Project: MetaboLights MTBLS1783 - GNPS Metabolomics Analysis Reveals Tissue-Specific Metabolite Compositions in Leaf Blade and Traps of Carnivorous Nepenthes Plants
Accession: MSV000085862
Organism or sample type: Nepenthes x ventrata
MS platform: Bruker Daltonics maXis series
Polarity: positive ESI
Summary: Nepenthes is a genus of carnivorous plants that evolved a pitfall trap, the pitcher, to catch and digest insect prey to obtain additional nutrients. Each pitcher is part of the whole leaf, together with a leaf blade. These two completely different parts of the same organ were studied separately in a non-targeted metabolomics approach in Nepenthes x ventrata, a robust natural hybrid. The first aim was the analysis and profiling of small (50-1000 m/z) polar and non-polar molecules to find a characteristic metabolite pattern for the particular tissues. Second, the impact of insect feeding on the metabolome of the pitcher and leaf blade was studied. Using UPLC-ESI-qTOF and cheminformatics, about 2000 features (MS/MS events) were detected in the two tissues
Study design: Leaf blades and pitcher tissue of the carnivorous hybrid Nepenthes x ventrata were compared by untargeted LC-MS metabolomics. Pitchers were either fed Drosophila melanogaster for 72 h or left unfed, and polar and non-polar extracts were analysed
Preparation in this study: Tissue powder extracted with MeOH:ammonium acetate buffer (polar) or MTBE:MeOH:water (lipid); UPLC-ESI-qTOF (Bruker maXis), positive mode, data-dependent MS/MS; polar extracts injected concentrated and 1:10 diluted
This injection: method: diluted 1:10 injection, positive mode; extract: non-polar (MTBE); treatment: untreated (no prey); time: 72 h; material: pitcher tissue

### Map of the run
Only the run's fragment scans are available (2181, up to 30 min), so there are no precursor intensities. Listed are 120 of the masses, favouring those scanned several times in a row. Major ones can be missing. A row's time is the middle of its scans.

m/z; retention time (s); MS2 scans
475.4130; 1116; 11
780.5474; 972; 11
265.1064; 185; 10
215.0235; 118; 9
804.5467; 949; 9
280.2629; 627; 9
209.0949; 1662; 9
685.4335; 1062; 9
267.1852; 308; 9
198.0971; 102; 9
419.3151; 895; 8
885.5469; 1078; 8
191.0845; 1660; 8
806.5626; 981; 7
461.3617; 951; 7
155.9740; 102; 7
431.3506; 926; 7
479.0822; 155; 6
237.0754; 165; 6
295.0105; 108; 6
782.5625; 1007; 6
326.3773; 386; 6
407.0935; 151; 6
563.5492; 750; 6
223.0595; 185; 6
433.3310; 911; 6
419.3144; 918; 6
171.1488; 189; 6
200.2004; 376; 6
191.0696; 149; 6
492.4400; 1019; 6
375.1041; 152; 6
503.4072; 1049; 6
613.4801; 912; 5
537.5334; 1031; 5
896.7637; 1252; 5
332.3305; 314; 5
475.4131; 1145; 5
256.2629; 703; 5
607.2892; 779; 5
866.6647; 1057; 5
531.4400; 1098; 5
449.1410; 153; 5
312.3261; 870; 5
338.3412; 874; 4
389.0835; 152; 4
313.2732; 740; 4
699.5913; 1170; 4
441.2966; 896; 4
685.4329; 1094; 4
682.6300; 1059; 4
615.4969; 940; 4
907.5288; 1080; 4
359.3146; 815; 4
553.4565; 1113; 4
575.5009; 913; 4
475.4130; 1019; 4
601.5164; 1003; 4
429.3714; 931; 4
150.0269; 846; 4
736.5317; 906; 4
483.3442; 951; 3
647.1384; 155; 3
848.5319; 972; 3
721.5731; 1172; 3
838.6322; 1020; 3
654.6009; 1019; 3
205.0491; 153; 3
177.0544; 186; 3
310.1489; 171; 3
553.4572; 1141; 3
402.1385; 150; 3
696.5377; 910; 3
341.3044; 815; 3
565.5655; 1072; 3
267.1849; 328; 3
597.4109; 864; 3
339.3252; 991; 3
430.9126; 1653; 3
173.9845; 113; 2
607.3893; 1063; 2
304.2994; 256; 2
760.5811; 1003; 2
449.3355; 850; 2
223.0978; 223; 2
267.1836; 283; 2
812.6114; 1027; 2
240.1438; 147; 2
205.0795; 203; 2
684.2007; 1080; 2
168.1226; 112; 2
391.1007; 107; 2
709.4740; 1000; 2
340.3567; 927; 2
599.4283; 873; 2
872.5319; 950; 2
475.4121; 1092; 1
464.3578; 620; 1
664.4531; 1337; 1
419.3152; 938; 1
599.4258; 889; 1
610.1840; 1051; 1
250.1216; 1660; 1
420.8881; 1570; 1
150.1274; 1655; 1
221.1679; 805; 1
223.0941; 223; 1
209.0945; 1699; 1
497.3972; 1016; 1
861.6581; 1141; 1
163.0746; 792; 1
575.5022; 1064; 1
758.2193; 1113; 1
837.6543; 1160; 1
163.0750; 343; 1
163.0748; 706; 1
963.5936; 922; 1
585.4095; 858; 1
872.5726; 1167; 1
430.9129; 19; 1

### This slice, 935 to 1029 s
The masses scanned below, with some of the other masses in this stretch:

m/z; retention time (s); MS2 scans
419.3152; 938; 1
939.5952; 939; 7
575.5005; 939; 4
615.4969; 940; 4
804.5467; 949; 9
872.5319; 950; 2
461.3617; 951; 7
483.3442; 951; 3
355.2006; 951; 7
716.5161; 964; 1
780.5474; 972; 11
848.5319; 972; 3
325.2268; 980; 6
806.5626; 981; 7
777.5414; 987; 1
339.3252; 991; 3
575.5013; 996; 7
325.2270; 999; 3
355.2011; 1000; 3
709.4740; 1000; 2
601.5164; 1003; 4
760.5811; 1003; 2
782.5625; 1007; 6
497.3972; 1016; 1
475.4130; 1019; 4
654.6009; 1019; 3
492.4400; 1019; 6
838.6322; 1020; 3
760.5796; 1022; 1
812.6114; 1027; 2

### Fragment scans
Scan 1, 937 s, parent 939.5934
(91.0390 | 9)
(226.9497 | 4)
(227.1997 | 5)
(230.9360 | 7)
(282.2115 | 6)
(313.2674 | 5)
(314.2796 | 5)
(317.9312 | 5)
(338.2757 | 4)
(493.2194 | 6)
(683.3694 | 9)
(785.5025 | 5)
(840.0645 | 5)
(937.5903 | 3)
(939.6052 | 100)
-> Likely the lipid PI 42:6 (C51H87O13P, [M+H]+).
Assigned peaks:
- 683.3694 C32H60O13P+
- 227.1997 C14H27O2+
- 91.0390 C3H7O3+

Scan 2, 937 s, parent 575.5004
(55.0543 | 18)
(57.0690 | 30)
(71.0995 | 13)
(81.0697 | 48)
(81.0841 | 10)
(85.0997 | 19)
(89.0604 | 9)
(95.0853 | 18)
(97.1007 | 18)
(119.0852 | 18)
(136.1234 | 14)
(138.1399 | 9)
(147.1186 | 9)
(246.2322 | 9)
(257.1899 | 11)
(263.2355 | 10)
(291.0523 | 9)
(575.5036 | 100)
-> The ion is C37H67O4+. This scan alone may not settle the call.
Assigned peaks:
- 575.5036 C37H67O4+ precursor
- 263.2355 C18H31O+
- 257.1899 C18H25O+
- 246.2322 C18H30+•
- 119.0852 C9H11+
- 97.1007 C7H13+
- 95.0853 C7H11+
- 85.0997 C6H13+
- 81.0697 C6H9+
- 57.0690 C4H9+
- 55.0543 C4H7+

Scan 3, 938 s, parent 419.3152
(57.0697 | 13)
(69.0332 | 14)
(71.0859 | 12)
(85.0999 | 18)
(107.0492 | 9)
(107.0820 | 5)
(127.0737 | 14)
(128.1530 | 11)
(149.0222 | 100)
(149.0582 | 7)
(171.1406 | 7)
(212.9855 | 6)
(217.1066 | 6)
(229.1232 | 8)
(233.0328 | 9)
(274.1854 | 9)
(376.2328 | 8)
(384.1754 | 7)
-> Ion C26H43O4+, likely [M+H]+ of C26H42O4; structure open.
Assigned peaks:
- 229.1232 C15H17O2+
- 149.0582 C9H9O2+
- 149.0222 C8H5O3+
- 107.0492 C7H7O+
- 85.0999 C6H13+
- 71.0859 C5H11+
- 69.0332 C4H5O+
- 57.0697 C4H9+

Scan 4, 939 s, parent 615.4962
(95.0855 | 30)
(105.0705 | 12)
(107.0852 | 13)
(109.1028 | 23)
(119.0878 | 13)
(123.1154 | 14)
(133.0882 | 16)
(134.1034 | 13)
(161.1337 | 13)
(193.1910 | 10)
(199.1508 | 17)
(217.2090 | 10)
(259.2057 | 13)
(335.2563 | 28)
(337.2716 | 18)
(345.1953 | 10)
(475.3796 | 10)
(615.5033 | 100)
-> Low-mass fragments fit 107.0852 C8H11+, 105.0705 C8H9+, 95.0855 C7H11+. No confident formula. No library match.

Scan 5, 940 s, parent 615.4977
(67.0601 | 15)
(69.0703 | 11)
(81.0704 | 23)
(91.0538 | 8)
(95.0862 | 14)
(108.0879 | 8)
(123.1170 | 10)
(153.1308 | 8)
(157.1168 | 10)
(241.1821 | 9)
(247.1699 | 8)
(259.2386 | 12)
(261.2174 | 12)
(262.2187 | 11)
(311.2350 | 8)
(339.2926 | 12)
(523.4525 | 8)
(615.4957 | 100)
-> Tentative composition C39H67O5+.

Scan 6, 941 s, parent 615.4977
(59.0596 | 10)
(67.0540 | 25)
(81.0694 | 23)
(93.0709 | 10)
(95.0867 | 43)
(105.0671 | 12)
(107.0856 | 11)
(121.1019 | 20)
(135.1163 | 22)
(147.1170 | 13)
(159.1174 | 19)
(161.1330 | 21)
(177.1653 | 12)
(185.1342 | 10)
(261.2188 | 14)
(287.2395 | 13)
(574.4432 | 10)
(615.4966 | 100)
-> Tentative composition C39H67O5+.
Assigned peaks:
- 615.4966 C39H67O5+ precursor
- 261.2188 C18H29O+
- 161.1330 C12H17+
- 159.1174 C12H15+
- 147.1170 C11H15+
- 135.1163 C10H15+
- 121.1019 C9H13+
- 107.0856 C8H11+
- 81.0694 C6H9+
- 67.0540 C5H7+

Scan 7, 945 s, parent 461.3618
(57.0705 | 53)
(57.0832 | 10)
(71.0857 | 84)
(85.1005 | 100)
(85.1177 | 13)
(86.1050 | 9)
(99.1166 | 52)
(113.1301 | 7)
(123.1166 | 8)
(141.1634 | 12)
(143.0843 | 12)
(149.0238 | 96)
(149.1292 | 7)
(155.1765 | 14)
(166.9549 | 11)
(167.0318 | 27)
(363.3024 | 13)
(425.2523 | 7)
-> [M+H]+ of C29H48O4; a weak lead is CC(C)CCCCCCCCOC(=O)c1ccccc1C(=O)OCCCCCCCC(C)C or something close to it.
Assigned peaks:
- 363.3024 C27H39+
- 149.0238 C8H5O3+
- 143.0843 C11H11+
- 141.1634 C10H21+
- 123.1166 C9H15+
- 99.1166 C7H15+
- 85.1005 C6H13+
- 71.0857 C5H11+
- 57.0705 C4H9+
Possible structures for C29H48O4 [M+H]+ (probability):
- CC(C)CCCCCCCCOC(=O)c1ccccc1C(=O)OCCCCCCCC(C)C (16%)
- 1-O-decyl 2-O-undecyl benzene-1,2-dicarboxylate, CCCCCCCCCCCOC(=O)c1ccccc1C(=O)OCCCCCCCCCC (8%)
- CC(C)CCCCCCCCCCOC(=O)c1ccccc1C(=O)OCCCCCC(C)C (5%)
- 1-O-decyl 2-O-(9-methyldecyl) benzene-1,2-dicarboxylate, CCCCCCCCCCOC(=O)c1ccccc1C(=O)OCCCCCCCCC(C)C (4%)
- 2-O-(8-methylnonyl) 1-O-undecyl benzene-1,2-dicarboxylate, CCCCCCCCCCCOC(=O)c1ccccc1C(=O)OCCCCCCCC(C)C (3%)
- something else (64%)

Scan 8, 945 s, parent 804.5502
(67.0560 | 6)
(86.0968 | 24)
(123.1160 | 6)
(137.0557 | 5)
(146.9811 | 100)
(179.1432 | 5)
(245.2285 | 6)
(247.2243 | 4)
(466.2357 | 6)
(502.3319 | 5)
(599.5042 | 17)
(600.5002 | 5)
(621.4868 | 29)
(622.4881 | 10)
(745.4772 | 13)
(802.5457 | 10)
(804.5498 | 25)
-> A weak lead: PC 36:4, C44H80NO8P, [M+Na]+.
Assigned peaks:
- 745.4772 C41H71NaO8P+ (C3H9N lost)
- 600.5002 C38H66NO4+
- 599.5042 C39H67O4+
- 466.2357 C24H37NO6P+
- 247.2243 C14H31O3+
- 179.1432 C12H19O+
- 146.9811 C2H5NaO4P+
- 137.0557 C6H10NaO2+
- 123.1160 C9H15+
- 86.0968 C5H12N+

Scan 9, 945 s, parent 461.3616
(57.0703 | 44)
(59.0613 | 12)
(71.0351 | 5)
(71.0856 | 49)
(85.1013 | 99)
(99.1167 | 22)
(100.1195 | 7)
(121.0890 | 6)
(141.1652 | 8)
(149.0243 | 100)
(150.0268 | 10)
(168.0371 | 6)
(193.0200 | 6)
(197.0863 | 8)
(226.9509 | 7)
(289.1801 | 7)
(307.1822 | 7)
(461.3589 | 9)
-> The ion is C29H49O4+. This scan alone may not settle the call.
Assigned peaks:
- 461.3589 C29H49O4+ precursor
- 289.1801 C18H25O3+
- 99.1167 C7H15+
- 85.1013 C6H13+
- 71.0856 C5H11+
- 57.0703 C4H9+

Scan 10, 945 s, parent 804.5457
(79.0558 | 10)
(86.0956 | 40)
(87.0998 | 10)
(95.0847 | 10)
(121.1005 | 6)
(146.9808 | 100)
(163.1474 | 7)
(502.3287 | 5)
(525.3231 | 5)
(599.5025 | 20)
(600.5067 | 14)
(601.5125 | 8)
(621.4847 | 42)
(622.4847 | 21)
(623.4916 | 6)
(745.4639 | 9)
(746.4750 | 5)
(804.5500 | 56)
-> A weak lead: PC 36:4, C44H80NO8P, [M+Na]+.
Assigned peaks:
- 804.5500 C44H80NNaO8P+ precursor
- 746.4750 C40H70NNaO8P+ (C4H10 lost)
- 163.1474 C12H19+
- 146.9808 C2H5NaO4P+
- 121.1005 C9H13+
- 95.0847 C7H11+
- 86.0956 C5H12N+

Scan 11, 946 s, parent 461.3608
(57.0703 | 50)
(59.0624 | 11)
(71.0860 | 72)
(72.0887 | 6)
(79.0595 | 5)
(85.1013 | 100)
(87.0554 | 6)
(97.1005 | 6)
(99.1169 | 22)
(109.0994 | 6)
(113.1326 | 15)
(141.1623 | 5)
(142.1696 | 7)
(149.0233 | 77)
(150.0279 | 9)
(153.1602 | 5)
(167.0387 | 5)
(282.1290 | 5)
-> [M+H]+ of C29H48O4; a weak lead is CC(C)CCCCCCCCOC(=O)c1ccccc1C(=O)OCCCCCCCC(C)C or something close to it. Class: Benzene and substituted derivatives.
Assigned peaks:
- 149.0233 C8H5O3+
- 141.1623 C10H21+
- 113.1326 C8H17+
- 99.1169 C7H15+
- 97.1005 C7H13+
- 85.1013 C6H13+
- 71.0860 C5H11+
- 57.0703 C4H9+
Possible structures for C29H48O4 [M+H]+ (probability):
- CC(C)CCCCCCCCOC(=O)c1ccccc1C(=O)OCCCCCCCC(C)C (16%)
- 1-O-decyl 2-O-undecyl benzene-1,2-dicarboxylate, CCCCCCCCCCCOC(=O)c1ccccc1C(=O)OCCCCCCCCCC (8%)
- CC(C)CCCCCCCCCCOC(=O)c1ccccc1C(=O)OCCCCCC(C)C (5%)
- 1-O-decyl 2-O-(9-methyldecyl) benzene-1,2-dicarboxylate, CCCCCCCCCCOC(=O)c1ccccc1C(=O)OCCCCCCCCC(C)C (4%)
- 2-O-(8-methylnonyl) 1-O-undecyl benzene-1,2-dicarboxylate, CCCCCCCCCCCOC(=O)c1ccccc1C(=O)OCCCCCCCC(C)C (3%)
- something else (64%)

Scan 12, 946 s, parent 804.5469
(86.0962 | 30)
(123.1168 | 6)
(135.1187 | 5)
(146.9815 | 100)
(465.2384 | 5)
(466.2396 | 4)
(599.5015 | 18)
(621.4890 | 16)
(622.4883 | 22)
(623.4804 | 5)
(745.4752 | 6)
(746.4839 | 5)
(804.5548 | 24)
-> Ion C44H80NNaO8P+, likely [M+Na]+ of C44H80NO8P; structure open.
Assigned peaks:
- 804.5548 C44H80NNaO8P+ precursor
- 745.4752 C41H71NaO8P+ (C3H9N lost)
- 622.4883 C35H70NNaO4P+
- 621.4890 C41H65O4+
- 146.9815 C2H5NaO4P+
- 123.1168 C9H15+
- 86.0962 C5H12N+

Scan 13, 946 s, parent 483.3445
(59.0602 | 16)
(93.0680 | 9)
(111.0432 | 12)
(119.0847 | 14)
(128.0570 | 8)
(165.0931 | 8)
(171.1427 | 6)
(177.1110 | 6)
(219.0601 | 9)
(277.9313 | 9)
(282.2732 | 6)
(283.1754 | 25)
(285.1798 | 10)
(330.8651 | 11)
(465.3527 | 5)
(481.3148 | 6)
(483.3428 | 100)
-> Elutes with scan 7, and together they fit one molecule, C29H48O4, as [M+H]+ there and [M+Na]+ here. That would make the ion C29H48NaO4+.

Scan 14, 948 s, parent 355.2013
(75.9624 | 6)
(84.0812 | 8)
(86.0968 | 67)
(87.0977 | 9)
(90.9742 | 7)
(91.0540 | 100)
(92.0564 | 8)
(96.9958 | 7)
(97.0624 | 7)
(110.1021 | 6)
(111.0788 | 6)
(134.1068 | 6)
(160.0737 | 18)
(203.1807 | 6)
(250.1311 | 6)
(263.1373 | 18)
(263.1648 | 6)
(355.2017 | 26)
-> Tentative composition C21H27N2O3+. This scan alone may not settle the call.
Assigned peaks:
- 355.2017 C21H27N2O3+ precursor
- 263.1648 C16H23O3+ (C5H4N2 lost)
- 263.1373 C14H19N2O3+ (C7H8 lost)
- 91.0540 C7H7+
- 86.0968 C5H12N+
- 84.0812 C5H10N+

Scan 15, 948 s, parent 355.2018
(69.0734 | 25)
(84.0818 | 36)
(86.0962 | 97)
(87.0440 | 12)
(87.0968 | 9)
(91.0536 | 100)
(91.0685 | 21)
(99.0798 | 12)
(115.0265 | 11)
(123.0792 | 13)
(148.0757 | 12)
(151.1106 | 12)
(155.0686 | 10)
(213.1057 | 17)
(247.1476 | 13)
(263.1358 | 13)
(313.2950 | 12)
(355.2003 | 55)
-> Tentative composition C21H27N2O3+.
Assigned peaks:
- 355.2003 C21H27N2O3+ precursor
- 247.1476 C19H19+
- 155.0686 C8H11O3+
- 151.1106 C10H15O+
- 148.0757 C9H10NO+
- 123.0792 C8H11O+
- 99.0798 C6H11O+
- 91.0536 C7H7+
- 87.0440 C4H7O2+
- 86.0962 C5H12N+

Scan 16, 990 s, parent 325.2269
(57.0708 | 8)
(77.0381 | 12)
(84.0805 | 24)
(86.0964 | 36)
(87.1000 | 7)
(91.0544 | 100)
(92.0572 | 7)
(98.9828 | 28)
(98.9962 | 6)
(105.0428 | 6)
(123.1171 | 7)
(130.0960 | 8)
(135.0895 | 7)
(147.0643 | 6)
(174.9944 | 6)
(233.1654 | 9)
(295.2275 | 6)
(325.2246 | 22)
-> Likely Denatonium, CC[N+](CC)(CC(=O)Nc1c(C)cccc1C)Cc1ccccc1 (C21H29N2O, [M]+).
Assigned peaks:
- 325.2246 C21H29N2O+ precursor
- 233.1654 C14H21N2O+ (C7H8 lost)
- 123.1171 C9H15+
- 91.0544 C7H7+ benzyl/tropylium
- 86.0964 C5H12N+
- 84.0805 C5H10N+
- 77.0381 C6H5+ phenyl
- 57.0708 C4H9+
Possible structures for C21H29N2O [M]+ (probability):
- Denatonium, CC[N+](CC)(CC(=O)Nc1c(C)cccc1C)Cc1ccccc1 (86%)
- something else (14%)

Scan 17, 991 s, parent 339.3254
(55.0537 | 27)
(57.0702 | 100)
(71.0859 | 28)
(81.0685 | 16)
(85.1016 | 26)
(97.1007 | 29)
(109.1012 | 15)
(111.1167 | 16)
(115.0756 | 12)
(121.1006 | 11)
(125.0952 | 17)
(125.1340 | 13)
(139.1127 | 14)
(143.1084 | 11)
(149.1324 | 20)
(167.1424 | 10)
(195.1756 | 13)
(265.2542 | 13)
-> Tentative composition C22H43O2+.
Assigned peaks:
- 167.1424 C11H19O+
- 149.1324 C11H17+
- 125.0952 C8H13O+
- 121.1006 C9H13+
- 115.0756 C6H11O2+
- 111.1167 C8H15+
- 109.1012 C8H13+
- 97.1007 C7H13+
- 85.1016 C6H13+
- 81.0685 C6H9+
- 71.0859 C5H11+
- 57.0702 C4H9+
- 55.0537 C4H7+

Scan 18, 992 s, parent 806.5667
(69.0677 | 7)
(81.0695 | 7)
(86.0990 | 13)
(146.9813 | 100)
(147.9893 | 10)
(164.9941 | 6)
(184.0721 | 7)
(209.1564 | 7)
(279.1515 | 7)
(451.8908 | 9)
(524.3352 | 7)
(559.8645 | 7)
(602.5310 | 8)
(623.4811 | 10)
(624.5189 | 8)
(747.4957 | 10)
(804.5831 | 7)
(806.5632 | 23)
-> Tentative composition C44H82NNaO8P+.
Assigned peaks:
- 806.5632 C44H82NNaO8P+ precursor
- 747.4957 C41H73NaO8P+ (C3H9N lost)
- 524.3352 C25H51NO8P+
- 146.9813 C2H5NaO4P+
- 81.0695 C6H9+

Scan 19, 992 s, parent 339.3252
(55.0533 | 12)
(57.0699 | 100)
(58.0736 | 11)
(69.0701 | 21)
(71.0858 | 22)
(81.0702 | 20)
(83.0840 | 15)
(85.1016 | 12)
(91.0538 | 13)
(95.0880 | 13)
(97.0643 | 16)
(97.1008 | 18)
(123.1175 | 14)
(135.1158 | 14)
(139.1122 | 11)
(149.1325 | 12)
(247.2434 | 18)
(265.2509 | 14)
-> Ion C22H43O2+, likely [M+H-H2O]+ of C22H44O3; structure open. Class: Fatty Acyls.
Assigned peaks:
- 265.2509 C18H33O+ (C4H10O lost)
- 149.1325 C11H17+
- 139.1122 C9H15O+
- 135.1158 C10H15+
- 123.1175 C9H15+
- 97.1008 C7H13+
- 97.0643 C6H9O+
- 91.0538 C7H7+
- 85.1016 C6H13+
- 81.0702 C6H9+
- 71.0858 C5H11+
- 69.0701 C5H9+
- 57.0699 C4H9+
- 55.0533 C4H7+

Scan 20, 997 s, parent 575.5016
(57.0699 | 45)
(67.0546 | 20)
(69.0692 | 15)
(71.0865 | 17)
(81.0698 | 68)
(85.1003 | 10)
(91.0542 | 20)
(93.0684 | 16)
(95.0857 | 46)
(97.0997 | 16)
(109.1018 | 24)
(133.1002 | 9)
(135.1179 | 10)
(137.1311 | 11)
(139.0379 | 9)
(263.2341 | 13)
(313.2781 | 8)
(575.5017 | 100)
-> The ion is C37H67O4+. This scan alone may not settle the call.
Assigned peaks:
- 575.5017 C37H67O4+ precursor
- 139.0379 C7H7O3+
- 137.1311 C10H17+
- 133.1002 C10H13+
- 109.1018 C8H13+
- 97.0997 C7H13+
- 95.0857 C7H11+
- 93.0684 C7H9+
- 91.0542 C7H7+
- 85.1003 C6H13+
- 81.0698 C6H9+
- 71.0865 C5H11+
- 69.0692 C5H9+
- 67.0546 C5H7+
- 57.0699 C4H9+

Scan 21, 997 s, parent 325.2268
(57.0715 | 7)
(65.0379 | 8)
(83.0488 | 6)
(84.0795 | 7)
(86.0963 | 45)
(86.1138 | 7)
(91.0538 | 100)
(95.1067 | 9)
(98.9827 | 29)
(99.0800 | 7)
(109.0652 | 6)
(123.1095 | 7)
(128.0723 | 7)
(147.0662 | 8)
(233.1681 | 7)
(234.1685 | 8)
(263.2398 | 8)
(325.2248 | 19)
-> Likely Denatonium, CC[N+](CC)(CC(=O)Nc1c(C)cccc1C)Cc1ccccc1 (C21H29N2O, [M]+).
Assigned peaks:
- 325.2248 C21H29N2O+ precursor
- 109.0652 C7H9O+
- 99.0800 C6H11O+
- 91.0538 C7H7+ benzyl/tropylium
- 86.0963 C5H12N+
- 84.0795 C5H10N+
- 83.0488 C5H7O+
- 65.0379 C5H5+
Possible structures for C21H29N2O [M]+ (probability):
- Denatonium, CC[N+](CC)(CC(=O)Nc1c(C)cccc1C)Cc1ccccc1 (85%)
- something else (15%)

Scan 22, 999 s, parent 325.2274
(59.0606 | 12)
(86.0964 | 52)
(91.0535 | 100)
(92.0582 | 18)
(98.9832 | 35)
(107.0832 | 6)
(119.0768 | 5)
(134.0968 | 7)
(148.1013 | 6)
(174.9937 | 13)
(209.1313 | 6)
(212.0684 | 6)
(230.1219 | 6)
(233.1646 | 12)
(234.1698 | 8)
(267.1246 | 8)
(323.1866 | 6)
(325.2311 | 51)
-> Low-mass fragments fit 134.0968 C9H12N+, 86.0964 C5H12N+, 59.0606 C2H7N2+. No confident formula. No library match.

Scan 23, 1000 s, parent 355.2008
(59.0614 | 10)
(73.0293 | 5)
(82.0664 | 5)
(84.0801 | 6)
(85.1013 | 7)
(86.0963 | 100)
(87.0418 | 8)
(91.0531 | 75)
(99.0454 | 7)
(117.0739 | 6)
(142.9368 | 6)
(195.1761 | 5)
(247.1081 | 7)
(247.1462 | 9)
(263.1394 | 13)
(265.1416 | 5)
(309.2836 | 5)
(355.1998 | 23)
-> Candidate ion formulas, none certain: C21H27N2O3+, score 0.59. The first would be C21H26N2O3 as [M+H]+. Assuming C21H27N2O3+: fragment formulas: 263.1394 C14H19N2O3+, 247.1462 C19H19+, 247.1081 C13H15N2O3+, 91.0531 C7H7+, 86.0963 C5H12N+, 85.1013 C6H13+, 84.0801 C5H10N+, 73.0293 C3H5O2+, 59.0614 C2H7N2+. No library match.

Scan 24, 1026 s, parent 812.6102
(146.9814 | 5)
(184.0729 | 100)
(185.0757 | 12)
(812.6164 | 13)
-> Likely the lipid PC 38:3 (C46H86NO8P, [M+H]+). This scan alone may not settle the call.
Assigned peaks:
- 812.6164 C46H87NO8P+ precursor
- 184.0729 C5H15NO4P+

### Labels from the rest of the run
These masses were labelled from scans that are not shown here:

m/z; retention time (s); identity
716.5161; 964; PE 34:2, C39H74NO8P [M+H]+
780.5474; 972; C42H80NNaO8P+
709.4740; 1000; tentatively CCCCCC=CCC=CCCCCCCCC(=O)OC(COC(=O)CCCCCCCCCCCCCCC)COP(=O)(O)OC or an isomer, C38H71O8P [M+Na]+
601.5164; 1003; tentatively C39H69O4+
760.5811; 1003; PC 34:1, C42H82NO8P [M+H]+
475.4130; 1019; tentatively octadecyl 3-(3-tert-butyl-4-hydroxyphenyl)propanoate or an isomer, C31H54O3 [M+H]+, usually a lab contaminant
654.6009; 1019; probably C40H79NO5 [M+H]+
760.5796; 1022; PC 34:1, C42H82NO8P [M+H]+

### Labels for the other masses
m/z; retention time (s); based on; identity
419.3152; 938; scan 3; probably C26H42O4 [M+H]+
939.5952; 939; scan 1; likely PI 42:6, C51H87O13P [M+H]+
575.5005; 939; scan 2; probably C37H67O4+
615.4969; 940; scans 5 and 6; tentatively C39H67O5+
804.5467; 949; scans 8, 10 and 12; tentatively PC 36:4, C44H80NO8P [M+Na]+
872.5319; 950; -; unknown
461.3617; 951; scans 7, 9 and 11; tentatively CC(C)CCCCCCCCOC(=O)c1ccccc1C(=O)OCCCCCCCC(C)C or an isomer, C29H48O4 [M+H]+, usually a lab contaminant
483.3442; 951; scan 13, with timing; probably [M+Na]+ of the molecule that gives 461.3617 (C29H48O4), usually a lab contaminant
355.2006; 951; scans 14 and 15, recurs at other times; tentatively C21H27N2O3+ (perhaps background, or a peak's tail)
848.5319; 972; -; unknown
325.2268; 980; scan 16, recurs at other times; likely Denatonium, C21H29N2O [M]+, usually a lab contaminant (perhaps background, or a peak's tail)
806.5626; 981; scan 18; tentatively C44H82NNaO8P+
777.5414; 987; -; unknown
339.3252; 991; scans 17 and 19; probably C22H44O3 [M+H-H2O]+
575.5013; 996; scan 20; probably C37H67O4+
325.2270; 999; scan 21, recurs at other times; likely Denatonium, C21H29N2O [M]+, usually a lab contaminant (perhaps background, or a peak's tail)
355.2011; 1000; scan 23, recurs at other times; unknown (perhaps background, or a peak's tail)
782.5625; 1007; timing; probably [M+Na]+ of the molecule that gives 760.5811 (PC 34:1)
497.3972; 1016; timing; probably [M+Na]+ of the molecule that gives 475.4130 (C31H54O3), usually a lab contaminant
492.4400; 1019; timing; probably [M+NH4]+ of the molecule that gives 475.4130 (C31H54O3), usually a lab contaminant
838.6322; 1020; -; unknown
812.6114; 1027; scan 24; likely PC 38:3, C46H86NO8P [M+H]+

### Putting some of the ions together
- At 951 s, 2 masses probably come from one molecule, tentatively CC(C)CCCCCCCCOC(=O)c1ccccc1C(=O)OCCCCCCCC(C)C or an isomer (C29H48O4), usually a lab contaminant: 461.3617 [M+H]+ and 483.3442 [M+Na]+.
- At 1003 s, 2 masses probably come from one molecule, PC 34:1 (C42H82NO8P): 760.5811 [M+H]+ and 782.5625 [M+Na]+.
- At 1019 s, 3 masses probably come from one molecule, tentatively octadecyl 3-(3-tert-butyl-4-hydroxyphenyl)propanoate or an isomer (C31H54O3), usually a lab contaminant: 475.4130 [M+H]+, 497.3972 [M+Na]+ and 492.4400 [M+NH4]+.